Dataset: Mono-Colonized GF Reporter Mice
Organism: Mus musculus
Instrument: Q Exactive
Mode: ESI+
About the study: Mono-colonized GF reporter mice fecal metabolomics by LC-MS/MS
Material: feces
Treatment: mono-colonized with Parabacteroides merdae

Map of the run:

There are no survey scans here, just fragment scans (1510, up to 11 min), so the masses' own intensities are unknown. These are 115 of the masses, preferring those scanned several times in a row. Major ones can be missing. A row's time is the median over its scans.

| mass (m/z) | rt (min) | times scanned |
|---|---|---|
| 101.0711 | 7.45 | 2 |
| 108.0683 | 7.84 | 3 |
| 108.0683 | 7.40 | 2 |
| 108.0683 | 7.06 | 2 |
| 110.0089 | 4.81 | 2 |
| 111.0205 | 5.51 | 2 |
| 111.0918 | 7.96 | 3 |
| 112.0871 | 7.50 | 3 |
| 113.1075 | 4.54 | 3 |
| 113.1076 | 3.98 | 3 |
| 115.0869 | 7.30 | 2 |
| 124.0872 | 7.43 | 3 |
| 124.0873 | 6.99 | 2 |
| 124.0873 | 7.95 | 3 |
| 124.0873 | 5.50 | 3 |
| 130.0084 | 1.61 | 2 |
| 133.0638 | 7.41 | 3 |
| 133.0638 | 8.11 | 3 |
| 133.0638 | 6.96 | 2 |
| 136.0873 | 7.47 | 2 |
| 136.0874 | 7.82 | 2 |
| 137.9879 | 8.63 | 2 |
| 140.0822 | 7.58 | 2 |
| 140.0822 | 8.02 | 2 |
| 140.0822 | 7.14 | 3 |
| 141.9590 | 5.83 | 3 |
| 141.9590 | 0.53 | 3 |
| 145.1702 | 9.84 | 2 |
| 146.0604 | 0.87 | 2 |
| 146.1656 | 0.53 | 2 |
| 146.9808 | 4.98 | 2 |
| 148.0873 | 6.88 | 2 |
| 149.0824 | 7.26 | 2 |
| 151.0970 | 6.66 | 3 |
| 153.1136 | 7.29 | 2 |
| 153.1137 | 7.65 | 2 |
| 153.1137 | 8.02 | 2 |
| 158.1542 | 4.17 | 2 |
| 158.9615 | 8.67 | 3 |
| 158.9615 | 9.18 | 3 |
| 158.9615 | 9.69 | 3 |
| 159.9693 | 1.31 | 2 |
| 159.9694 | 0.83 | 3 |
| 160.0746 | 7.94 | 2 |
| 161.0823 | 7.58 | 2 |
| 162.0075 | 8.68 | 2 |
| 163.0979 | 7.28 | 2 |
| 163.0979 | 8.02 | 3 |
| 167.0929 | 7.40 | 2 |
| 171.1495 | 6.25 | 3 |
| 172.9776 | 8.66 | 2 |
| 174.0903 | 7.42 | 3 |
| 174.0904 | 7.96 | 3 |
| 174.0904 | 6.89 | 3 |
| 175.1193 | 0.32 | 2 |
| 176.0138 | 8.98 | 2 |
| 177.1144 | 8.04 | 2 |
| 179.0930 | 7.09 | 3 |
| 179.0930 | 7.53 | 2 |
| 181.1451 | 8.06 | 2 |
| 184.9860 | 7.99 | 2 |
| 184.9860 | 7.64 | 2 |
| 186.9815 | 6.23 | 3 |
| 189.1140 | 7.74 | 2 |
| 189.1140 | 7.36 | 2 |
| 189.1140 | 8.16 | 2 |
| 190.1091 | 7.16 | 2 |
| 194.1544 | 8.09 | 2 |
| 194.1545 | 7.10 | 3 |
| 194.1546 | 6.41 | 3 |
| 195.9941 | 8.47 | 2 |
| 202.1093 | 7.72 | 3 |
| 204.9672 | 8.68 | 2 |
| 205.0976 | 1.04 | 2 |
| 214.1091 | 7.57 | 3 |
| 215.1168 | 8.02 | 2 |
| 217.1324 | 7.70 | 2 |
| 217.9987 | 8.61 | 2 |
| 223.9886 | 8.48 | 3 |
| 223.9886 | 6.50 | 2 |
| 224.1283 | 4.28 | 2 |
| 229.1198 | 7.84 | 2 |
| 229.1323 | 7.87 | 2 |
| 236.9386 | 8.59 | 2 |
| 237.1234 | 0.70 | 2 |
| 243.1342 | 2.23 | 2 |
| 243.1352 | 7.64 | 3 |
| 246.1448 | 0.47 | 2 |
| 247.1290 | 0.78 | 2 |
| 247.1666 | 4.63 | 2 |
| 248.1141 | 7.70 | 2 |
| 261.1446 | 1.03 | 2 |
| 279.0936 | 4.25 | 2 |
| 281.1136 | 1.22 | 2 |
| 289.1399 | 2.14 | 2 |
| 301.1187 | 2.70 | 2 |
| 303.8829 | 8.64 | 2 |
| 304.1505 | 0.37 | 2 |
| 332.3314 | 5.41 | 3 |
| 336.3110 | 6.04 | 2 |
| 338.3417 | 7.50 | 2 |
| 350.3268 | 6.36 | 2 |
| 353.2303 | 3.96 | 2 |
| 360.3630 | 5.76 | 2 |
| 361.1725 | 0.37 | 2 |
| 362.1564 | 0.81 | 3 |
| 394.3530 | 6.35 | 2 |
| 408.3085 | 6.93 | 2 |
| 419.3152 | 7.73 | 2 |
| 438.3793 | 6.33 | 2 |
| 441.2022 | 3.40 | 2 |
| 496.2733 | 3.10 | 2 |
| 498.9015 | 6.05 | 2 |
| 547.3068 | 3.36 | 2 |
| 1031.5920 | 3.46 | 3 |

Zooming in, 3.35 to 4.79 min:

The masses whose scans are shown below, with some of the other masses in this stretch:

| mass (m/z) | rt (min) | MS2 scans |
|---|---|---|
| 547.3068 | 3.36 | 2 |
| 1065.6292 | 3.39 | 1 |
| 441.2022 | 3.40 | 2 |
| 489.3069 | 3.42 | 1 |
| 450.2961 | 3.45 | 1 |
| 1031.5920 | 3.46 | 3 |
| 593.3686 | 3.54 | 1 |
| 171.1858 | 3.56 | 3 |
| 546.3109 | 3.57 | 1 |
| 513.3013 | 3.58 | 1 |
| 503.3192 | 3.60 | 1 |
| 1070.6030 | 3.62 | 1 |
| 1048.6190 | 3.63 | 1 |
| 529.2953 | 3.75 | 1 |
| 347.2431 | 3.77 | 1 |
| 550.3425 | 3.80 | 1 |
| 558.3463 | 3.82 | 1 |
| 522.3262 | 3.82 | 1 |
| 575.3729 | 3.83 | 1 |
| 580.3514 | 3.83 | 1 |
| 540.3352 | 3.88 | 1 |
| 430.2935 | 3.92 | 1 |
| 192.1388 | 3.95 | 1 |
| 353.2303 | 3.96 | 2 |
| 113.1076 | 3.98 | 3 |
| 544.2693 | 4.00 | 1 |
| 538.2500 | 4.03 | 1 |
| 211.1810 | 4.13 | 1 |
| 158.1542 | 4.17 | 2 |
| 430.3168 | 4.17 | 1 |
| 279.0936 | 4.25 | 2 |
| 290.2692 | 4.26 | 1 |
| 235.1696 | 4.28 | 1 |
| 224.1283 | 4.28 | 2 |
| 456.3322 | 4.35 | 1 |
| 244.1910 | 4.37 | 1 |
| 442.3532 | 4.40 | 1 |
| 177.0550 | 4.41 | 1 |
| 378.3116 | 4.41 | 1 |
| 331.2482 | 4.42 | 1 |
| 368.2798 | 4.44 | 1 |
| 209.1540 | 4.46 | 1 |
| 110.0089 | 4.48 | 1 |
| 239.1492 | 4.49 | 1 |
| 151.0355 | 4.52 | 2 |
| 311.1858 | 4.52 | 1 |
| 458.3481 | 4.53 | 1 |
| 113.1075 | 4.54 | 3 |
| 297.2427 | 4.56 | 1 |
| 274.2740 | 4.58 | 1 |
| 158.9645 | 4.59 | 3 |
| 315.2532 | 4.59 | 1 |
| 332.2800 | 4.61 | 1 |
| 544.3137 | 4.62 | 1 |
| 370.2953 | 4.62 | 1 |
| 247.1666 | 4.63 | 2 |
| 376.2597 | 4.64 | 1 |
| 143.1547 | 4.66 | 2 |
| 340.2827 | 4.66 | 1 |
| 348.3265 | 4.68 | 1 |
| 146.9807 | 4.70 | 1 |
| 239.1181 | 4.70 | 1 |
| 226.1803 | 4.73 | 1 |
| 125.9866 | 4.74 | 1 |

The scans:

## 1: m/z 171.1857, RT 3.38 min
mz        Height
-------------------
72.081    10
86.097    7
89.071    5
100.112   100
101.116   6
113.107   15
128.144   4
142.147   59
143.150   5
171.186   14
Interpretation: C10H23N2+; most likely C10H22N2 as [M+H]+. No structure assigned.
Assigned peaks: 72.081: C4H10N+ | 86.097: C5H12N+ | 100.112: C6H14N+ | 113.107: C6H13N2+ | 128.144: C8H18N+ | 171.186: C10H23N2+ precursor
Structure candidates for C10H22N2 [M+H]+, most likely first: N,N,N',N'-tetraethylethene-1,2-diamine, CCN(C=CN(CC)CC)CC: 0.17 | not listed: 0.83

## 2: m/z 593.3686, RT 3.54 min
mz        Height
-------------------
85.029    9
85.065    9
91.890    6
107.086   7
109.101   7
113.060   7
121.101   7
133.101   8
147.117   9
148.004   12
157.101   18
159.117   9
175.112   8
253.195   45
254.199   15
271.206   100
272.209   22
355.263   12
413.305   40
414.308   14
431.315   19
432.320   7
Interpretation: Composition C33H53O9+; not identified further. A better scan would help confirm this.
Assigned peaks: 85.029: C4H5O2+ | 85.065: C5H9O+ | 107.086: C8H11+ | 109.101: C8H13+ | 113.060: C6H9O2+ | 121.101: C9H13+ | 133.101: C10H13+ | 147.117: C11H15+ | 157.101: C12H13+ | 159.117: C12H15+ | 175.112: C12H15O+ | 253.195: C19H25+ | 271.206: C19H27O+ | 355.263: C24H35O2+ | 413.305: C27H41O3+ | 431.315: C27H43O4+

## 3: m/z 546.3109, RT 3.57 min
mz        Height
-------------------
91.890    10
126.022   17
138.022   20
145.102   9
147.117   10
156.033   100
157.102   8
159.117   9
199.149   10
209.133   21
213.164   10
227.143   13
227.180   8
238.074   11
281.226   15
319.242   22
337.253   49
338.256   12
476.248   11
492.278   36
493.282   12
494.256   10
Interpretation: Tentatively CC(CCC(=O)NC(CO)CS(=O)(=O)O)C1CCC2C3C(O)CC4CC(O)CCC4(C)C3CC(O)C12C or a related isomer (C27H47NO8S, [M+H]+). Class: Steroids and steroid derivatives.
Assigned peaks: 126.022: C2H8NO3S+ | 138.022: C3H8NO3S+ | 145.102: C11H13+ | 147.117: C11H15+ | 156.033: C3H10NO4S+ | 157.102: C12H13+ | 159.117: C12H15+ | 199.149: C15H19+ | 209.133: C16H17+ | 213.164: C16H21+ | 227.143: C16H19O+ | 227.180: C17H23+ | 238.074: C8H16NO5S+ | 281.226: C21H29+ | 319.242: C24H31+ | 337.253: C24H33O+ | 476.248: C26H38NO5S+ | 492.278: C27H42NO5S+ | 494.256: C26H40NO6S+
Structure candidates for C27H47NO8S [M+H]+, most likely first: CC(CCC(=O)NC(CO)CS(=O)(=O)O)C1CCC2C3C(O)CC4CC(O)CCC4(C)C3CC(O)C12C: 0.41 | not listed: 0.59

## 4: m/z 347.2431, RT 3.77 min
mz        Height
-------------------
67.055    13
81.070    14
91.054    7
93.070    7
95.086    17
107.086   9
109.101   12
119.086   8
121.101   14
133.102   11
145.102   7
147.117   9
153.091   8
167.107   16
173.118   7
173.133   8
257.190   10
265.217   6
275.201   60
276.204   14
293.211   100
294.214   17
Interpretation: C18H35O6+; most likely C18H34O6 as [M+H]+. No structure assigned. Class: Fatty Acyls.
Assigned peaks: 67.055: C5H7+ | 81.070: C6H9+ | 91.054: C7H7+ | 93.070: C7H9+ | 95.086: C7H11+ | 107.086: C8H11+ | 109.101: C8H13+ | 119.086: C9H11+ | 121.101: C9H13+ | 133.102: C10H13+ | 145.102: C11H13+ | 147.117: C11H15+ | 153.091: C9H13O2+ | 167.107: C10H15O2+ | 173.118: C9H17O3+ | 173.133: C13H17+ | 257.190: C18H25O+ | 265.217: C17H29O2+ | 275.201: C18H27O2+ | 293.211: C18H29O3+

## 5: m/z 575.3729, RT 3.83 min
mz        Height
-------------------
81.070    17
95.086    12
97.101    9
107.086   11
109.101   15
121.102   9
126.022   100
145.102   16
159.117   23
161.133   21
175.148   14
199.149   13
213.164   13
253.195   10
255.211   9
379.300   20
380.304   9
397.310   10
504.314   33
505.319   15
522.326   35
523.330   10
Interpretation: Tentatively CC(CCCC(C)C1CCC2C3C(O)CC4CC(O)CCC4(C)C3CC(O)C12C)C(=O)NCCS(=O)(=O)O or a related isomer (C29H51NO7S, [M+NH4]+). Class: Steroids and steroid derivatives.
Assigned peaks: 81.070: C6H9+ | 95.086: C7H11+ | 97.101: C7H13+ | 107.086: C8H11+ | 109.101: C8H13+ | 121.102: C9H13+ | 126.022: C2H8NO3S+ | 145.102: C11H13+ | 159.117: C12H15+ | 161.133: C12H17+ | 175.148: C13H19+ | 199.149: C15H19+ | 213.164: C16H21+ | 253.195: C19H25+ | 255.211: C19H27+ | 397.310: C27H41O2+ | 504.314: C29H46NO4S+ | 522.326: C29H48NO5S+
Structure candidates for C29H51NO7S [M+NH4]+, most likely first: CC(CCCC(C)C1CCC2C3C(O)CC4CC(O)CCC4(C)C3CC(O)C12C)C(=O)NCCS(=O)(=O)O: 0.27 | CC(CCCC(C)C1CCC2C3C(O)CC4CC(O)CC(O)C4(C)C3CCC12C)C(=O)NCCS(=O)(=O)O: 0.03 | not listed: 0.70

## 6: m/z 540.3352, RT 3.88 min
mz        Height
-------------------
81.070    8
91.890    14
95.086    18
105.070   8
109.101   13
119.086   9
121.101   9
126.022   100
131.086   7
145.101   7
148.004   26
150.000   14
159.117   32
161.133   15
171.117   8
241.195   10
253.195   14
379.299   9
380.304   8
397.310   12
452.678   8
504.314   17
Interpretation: Comes out with scan 5, and the two masses fit one molecule, C29H51NO7S, as [M+NH4]+ there and [M+H-H2O]+ here. The ion is then C29H50NO6S+.
Assigned peaks: 81.070: C6H9+ | 95.086: C7H11+ | 105.070: C8H9+ | 109.101: C8H13+ | 119.086: C9H11+ | 121.101: C9H13+ | 126.022: C2H8NO3S+ | 131.086: C10H11+ | 145.101: C11H13+ | 159.117: C12H15+ | 161.133: C12H17+ | 171.117: C13H15+ | 241.195: C18H25+ | 253.195: C19H25+ | 379.299: C27H39O+ | 397.310: C27H41O2+ | 504.314: C29H46NO4S+

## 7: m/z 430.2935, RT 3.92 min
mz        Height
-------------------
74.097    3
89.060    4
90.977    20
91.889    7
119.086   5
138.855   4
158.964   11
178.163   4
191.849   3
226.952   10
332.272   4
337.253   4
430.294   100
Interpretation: Composition C24H41NNaO4+; not identified further. This ion alone may not settle the call.

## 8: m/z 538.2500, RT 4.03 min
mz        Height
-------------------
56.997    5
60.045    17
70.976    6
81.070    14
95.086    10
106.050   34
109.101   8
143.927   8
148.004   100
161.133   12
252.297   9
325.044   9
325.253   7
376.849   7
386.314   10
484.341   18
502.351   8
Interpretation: Low-mass fragments fit 161.133 C12H17+, 109.101 C8H13+, 106.050 C3H8NO3+, 95.086 C7H11+, 81.070 C6H9+, 60.045 C2H6NO+, 56.997 C2HO2+.

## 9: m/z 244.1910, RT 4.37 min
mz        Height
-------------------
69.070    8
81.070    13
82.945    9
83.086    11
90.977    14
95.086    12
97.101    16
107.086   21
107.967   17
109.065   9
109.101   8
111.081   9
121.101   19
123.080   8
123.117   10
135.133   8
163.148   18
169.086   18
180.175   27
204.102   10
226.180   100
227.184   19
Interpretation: Tentatively N-Undecanoylglycine, CCCCCCCCCCC(=O)NCC(=O)O or a related isomer (C13H25NO3, [M+H]+).
Assigned peaks: 69.070: C5H9+ | 81.070: C6H9+ | 83.086: C6H11+ | 95.086: C7H11+ | 97.101: C7H13+ | 107.086: C8H11+ | 109.065: C7H9O+ | 109.101: C8H13+ | 111.081: C7H11O+ | 121.101: C9H13+ | 123.080: C8H11O+ | 123.117: C9H15+ | 163.148: C12H19+ | 180.175: C12H22N+ | 226.180: C13H24NO2+
Structure candidates for C13H25NO3 [M+H]+, most likely first: N-Undecanoylglycine, CCCCCCCCCCC(=O)NCC(=O)O: 0.45 | not listed: 0.55

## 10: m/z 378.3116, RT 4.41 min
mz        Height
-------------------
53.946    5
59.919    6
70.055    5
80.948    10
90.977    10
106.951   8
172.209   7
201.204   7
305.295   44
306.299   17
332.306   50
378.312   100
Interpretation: Best ion formula, uncertain: C22H40N3O2+.
Assigned peaks: 305.295: C20H37N2+ | 332.306: C21H38N3+ | 378.312: C22H40N3O2+ precursor

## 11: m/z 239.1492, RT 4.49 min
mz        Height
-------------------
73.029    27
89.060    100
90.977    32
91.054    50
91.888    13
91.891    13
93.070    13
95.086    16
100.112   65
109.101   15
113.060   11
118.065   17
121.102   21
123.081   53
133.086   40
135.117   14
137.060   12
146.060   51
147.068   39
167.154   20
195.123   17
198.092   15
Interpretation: [M+H]+ of C10H22O6, probably pentaethylene glycol, OCCOCCOCCOCCOCCO. Class: Organooxygen compounds.
Assigned peaks: 73.029: C3H5O2+ | 89.060: C4H9O2+ (piece *CCOCCO) | 91.054: C7H7+ | 93.070: C7H9+ | 95.086: C7H11+ | 109.101: C8H13+ | 113.060: C6H9O2+ | 121.102: C9H13+ | 123.081: C8H11O+ | 133.086: C6H13O3+ (piece *CCOCCOCCO) | 137.060: C8H9O2+ | 195.123: C8H19O5+
Structure candidates for C10H22O6 [M+H]+, most likely first: pentaethylene glycol, OCCOCCOCCOCCOCCO: 0.71 | not listed: 0.29

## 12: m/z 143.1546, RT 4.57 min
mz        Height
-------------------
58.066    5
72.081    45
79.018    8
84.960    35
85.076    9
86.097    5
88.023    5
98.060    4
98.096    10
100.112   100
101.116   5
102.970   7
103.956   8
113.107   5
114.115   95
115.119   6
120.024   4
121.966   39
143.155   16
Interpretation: C8H19N2+; most likely C8H18N2 as [M+H]+. No structure assigned.
Assigned peaks: 58.066: C3H8N+ | 72.081: C4H10N+ | 85.076: C4H9N2+ | 86.097: C5H12N+ | 98.096: C6H12N+ | 100.112: C6H14N+ | 113.107: C6H13N2+ | 143.155: C8H19N2+ precursor

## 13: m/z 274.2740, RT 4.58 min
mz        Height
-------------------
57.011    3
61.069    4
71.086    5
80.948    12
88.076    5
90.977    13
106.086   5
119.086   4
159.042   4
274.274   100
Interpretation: Composition C16H36NO2+; not identified further.

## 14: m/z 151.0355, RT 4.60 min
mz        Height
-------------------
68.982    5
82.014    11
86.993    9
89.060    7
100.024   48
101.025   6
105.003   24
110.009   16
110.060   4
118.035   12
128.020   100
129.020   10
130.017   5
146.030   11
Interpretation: Likely magnesium adduct ion: MgC5H7N2O2+.

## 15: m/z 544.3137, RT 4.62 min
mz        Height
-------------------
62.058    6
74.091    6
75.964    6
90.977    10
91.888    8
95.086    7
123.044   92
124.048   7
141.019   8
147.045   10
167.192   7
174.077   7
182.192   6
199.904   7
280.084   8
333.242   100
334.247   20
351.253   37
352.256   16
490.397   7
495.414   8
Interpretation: C27H46NO10+; most likely C27H42O10 as [M+NH4]+. No structure assigned.
Assigned peaks: 95.086: C7H11+ | 123.044: C7H7O2+ | 141.019: C6H5O4+ | 147.045: C9H7O2+ | 174.077: C7H12NO4+ | 182.192: C12H24N+ | 333.242: C21H33O3+ | 351.253: C21H35O4+
Structure candidates for C27H42O10 [M+NH4]+, most likely first: O=C(O)CCCCCCCCCCCCCCc1cc(O)cc(OC2OC(C(=O)O)C(O)C(O)C2O)c1 (in silico): 0.15 | not listed: 0.85

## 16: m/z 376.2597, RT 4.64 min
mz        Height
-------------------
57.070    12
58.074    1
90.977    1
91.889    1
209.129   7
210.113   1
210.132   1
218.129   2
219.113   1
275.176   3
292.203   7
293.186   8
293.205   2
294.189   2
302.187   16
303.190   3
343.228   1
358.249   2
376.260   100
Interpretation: [M+H]+ of C21H33N3O3, probably CC(C)(C)C(=O)Nc1cc(NC(=O)C(C)(C)C)cc(NC(=O)C(C)(C)C)c1.
Assigned peaks: 57.070: C4H9+ (piece *C(C)(C)C) | 209.129: C11H17N2O2+ | 210.113: C11H16NO3+ | 218.129: C12H16N3O+ | 219.113: C12H15N2O2+ | 275.176: C16H23N2O2+ (piece *c1cc(NC(=O)C(C)(C)C)cc(NC(=O)C(C)(C)C)c1) | 292.203: C16H26N3O2+ (piece *Nc1cc(NC(=O)C(C)(C)C)cc(NC(=O)C(C)(C)C)c1) | 293.186: C16H25N2O3+ | 302.187: C17H24N3O2+ | 358.249: C21H32N3O2+ | 376.260: C21H34N3O3+ precursor
Structure candidates for C21H33N3O3 [M+H]+, most likely first: CC(C)(C)C(=O)Nc1cc(NC(=O)C(C)(C)C)cc(NC(=O)C(C)(C)C)c1: 0.75 | not listed: 0.25

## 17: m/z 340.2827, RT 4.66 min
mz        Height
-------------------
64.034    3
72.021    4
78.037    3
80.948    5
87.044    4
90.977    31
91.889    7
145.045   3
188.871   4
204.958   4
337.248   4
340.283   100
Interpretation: Composition C18H39NNaO3+; not identified further. This ion alone may not settle the call.

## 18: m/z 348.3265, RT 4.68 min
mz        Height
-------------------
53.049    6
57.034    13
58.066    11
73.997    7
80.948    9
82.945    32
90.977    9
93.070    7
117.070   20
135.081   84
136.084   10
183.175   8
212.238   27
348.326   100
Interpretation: [M]+ of C23H42NO; probably CCCCCCCCCCCC[N+](C)(C)C(C)C(O)c1ccccc1 or a near isomer. Class: Benzene and substituted derivatives.
Assigned peaks: 57.034: C3H5O+ | 58.066: C3H8N+ | 93.070: C7H9+ | 117.070: C9H9+ | 135.081: C9H11O+ | 183.175: C12H23O+ | 212.238: C14H30N+ | 348.326: C23H42NO+ precursor

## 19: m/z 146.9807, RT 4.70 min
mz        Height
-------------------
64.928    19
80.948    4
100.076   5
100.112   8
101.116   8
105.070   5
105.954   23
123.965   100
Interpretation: Reads as inorganic or metal-containing ion.

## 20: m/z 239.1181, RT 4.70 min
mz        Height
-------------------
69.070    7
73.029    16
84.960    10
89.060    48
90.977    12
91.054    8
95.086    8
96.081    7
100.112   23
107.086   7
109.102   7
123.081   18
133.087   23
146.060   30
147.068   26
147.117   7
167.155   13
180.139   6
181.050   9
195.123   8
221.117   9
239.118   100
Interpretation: Best ion formula, uncertain: C15H15N2O+. The call may need more than this one scan.

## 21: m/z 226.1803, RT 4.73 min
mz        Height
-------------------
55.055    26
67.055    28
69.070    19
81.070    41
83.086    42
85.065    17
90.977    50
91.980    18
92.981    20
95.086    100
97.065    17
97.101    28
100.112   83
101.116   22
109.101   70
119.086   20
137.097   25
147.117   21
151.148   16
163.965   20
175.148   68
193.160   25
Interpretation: Best ion formula, uncertain: C13H24NO2+.
Assigned peaks: 55.055: C4H7+ | 67.055: C5H7+ | 69.070: C5H9+ | 81.070: C6H9+ | 83.086: C6H11+ | 85.065: C5H9O+ | 95.086: C7H11+ | 97.065: C6H9O+ | 97.101: C7H13+ | 100.112: C6H14N+ | 109.101: C8H13+ | 119.086: C9H11+ | 137.097: C9H13O+ | 147.117: C11H15+ | 151.148: C11H19+

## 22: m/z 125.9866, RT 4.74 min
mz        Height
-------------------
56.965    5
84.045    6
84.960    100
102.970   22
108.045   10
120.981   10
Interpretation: Likely calcium adduct ion: CaC3H4NO2+.

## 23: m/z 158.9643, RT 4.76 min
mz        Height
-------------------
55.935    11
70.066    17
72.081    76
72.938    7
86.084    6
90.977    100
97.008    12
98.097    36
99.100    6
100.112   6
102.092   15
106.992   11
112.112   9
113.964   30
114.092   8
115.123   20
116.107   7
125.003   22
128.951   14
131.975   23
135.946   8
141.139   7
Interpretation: Unknown.

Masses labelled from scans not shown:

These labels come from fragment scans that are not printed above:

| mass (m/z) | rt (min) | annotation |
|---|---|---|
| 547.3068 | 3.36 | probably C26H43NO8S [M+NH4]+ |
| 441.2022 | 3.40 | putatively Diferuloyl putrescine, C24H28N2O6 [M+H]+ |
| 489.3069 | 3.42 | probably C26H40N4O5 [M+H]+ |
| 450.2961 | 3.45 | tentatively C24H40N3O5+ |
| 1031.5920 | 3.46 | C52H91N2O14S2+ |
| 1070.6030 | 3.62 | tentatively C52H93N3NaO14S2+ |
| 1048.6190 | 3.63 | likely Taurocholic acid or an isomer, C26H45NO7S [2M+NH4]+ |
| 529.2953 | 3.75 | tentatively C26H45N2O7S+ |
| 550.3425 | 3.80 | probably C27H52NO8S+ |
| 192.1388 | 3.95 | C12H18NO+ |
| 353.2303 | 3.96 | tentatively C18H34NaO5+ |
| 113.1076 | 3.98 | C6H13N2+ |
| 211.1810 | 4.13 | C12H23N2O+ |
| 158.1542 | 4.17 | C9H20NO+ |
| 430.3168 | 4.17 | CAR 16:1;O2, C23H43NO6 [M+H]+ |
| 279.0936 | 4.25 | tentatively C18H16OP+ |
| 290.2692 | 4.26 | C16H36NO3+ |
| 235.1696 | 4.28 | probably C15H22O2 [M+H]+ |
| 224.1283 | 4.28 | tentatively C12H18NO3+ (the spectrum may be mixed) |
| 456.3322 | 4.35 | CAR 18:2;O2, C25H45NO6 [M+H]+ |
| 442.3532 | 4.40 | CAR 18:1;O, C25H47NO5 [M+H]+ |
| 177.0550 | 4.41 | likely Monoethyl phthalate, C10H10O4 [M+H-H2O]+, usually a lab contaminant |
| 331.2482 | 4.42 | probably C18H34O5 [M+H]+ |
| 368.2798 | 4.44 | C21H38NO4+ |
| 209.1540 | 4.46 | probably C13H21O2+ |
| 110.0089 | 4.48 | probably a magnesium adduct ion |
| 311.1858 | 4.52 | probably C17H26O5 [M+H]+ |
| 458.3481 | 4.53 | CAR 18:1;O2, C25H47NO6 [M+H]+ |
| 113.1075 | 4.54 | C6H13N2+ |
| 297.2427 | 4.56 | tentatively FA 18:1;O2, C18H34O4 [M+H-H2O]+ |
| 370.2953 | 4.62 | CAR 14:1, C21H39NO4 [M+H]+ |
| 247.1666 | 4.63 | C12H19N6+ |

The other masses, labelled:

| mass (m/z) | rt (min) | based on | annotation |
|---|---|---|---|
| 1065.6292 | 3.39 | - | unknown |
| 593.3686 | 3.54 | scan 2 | probably C33H53O9+ |
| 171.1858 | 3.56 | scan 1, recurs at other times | probably C10H22N2 [M+H]+ (perhaps background, or a peak's tail) |
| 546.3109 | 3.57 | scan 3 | tentatively CC(CCC(=O)NC(CO)CS(=O)(=O)O)C1CCC2C3C(O)CC4CC(O)CCC4(C)C3CC(O)C12C or an isomer, C27H47NO8S [M+H]+ |
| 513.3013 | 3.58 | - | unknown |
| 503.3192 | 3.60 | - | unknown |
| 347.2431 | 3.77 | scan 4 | probably C18H34O6 [M+H]+ |
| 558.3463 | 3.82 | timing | probably [M+H]+ of the molecule that gives 575.3729 (C29H51NO7S) |
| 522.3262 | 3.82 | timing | probably [M+H-2H2O]+ of the molecule that gives 575.3729 (C29H51NO7S) |
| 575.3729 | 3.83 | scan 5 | tentatively CC(CCCC(C)C1CCC2C3C(O)CC4CC(O)CCC4(C)C3CC(O)C12C)C(=O)NCCS(=O)(=O)O or an isomer, C29H51NO7S [M+NH4]+ |
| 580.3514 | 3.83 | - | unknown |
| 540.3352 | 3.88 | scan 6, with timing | probably [M+H-H2O]+ of the molecule that gives 575.3729 (C29H51NO7S) |
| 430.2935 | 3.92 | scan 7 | probably C24H41NNaO4+ |
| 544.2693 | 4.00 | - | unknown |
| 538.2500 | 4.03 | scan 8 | unknown |
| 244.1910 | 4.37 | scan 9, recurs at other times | tentatively N-Undecanoylglycine or an isomer, C13H25NO3 [M+H]+ (perhaps background, or a peak's tail) |
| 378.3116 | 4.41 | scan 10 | tentatively C22H40N3O2+ |
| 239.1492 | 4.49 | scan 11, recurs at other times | likely pentaethylene glycol, C10H22O6 [M+H]+, usually a lab contaminant (perhaps background, or a peak's tail) |
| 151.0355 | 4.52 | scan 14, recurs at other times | probably a magnesium adduct ion (perhaps background, or a peak's tail) |
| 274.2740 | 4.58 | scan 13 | probably C16H36NO2+ |
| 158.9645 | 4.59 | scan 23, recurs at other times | unknown (perhaps background, or a peak's tail) |
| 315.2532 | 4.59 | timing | probably [M+H]+ of the molecule that gives 297.2427 (tentatively FA 18:1;O2) |
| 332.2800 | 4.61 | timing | probably [M+NH4]+ of the molecule that gives 297.2427 (tentatively FA 18:1;O2) |
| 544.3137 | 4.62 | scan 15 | probably C27H42O10 [M+NH4]+ |
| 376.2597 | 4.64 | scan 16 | likely CC(C)(C)C(=O)Nc1cc(NC(=O)C(C)(C)C)cc(NC(=O)C(C)(C)C)c1, C21H33N3O3 [M+H]+, usually a lab contaminant |
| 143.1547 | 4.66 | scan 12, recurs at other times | probably C8H18N2 [M+H]+ (perhaps background, or a peak's tail) |
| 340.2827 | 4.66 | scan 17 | probably C18H39NNaO3+ |
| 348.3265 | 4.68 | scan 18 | likely CCCCCCCCCCCC[N+](C)(C)C(C)C(O)c1ccccc1 or an isomer, C23H42NO [M]+, usually a lab contaminant |
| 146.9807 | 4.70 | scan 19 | probably an inorganic or metal-containing ion |
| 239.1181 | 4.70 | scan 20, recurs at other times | tentatively C15H15N2O+ (perhaps background, or a peak's tail) |
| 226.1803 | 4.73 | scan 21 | tentatively C13H24NO2+ |
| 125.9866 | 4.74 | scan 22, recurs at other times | probably a calcium adduct ion (perhaps background, or a peak's tail) |

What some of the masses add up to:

- At 3.83 min, 4 masses probably come from one molecule, tentatively CC(CCCC(C)C1CCC2C3C(O)CC4CC(O)CCC4(C)C3CC(O)C12C)C(=O)NCCS(=O)(=O)O or an isomer (C29H51NO7S): 575.3729 [M+NH4]+, 558.3463 [M+H]+, 540.3352 [M+H-H2O]+ and 522.3262 [M+H-2H2O]+.
- At 4.56 min, 3 masses probably come from one molecule, tentatively FA 18:1;O2 (C18H34O4): 297.2427 [M+H-H2O]+, 315.2532 [M+H]+ and 332.2800 [M+NH4]+.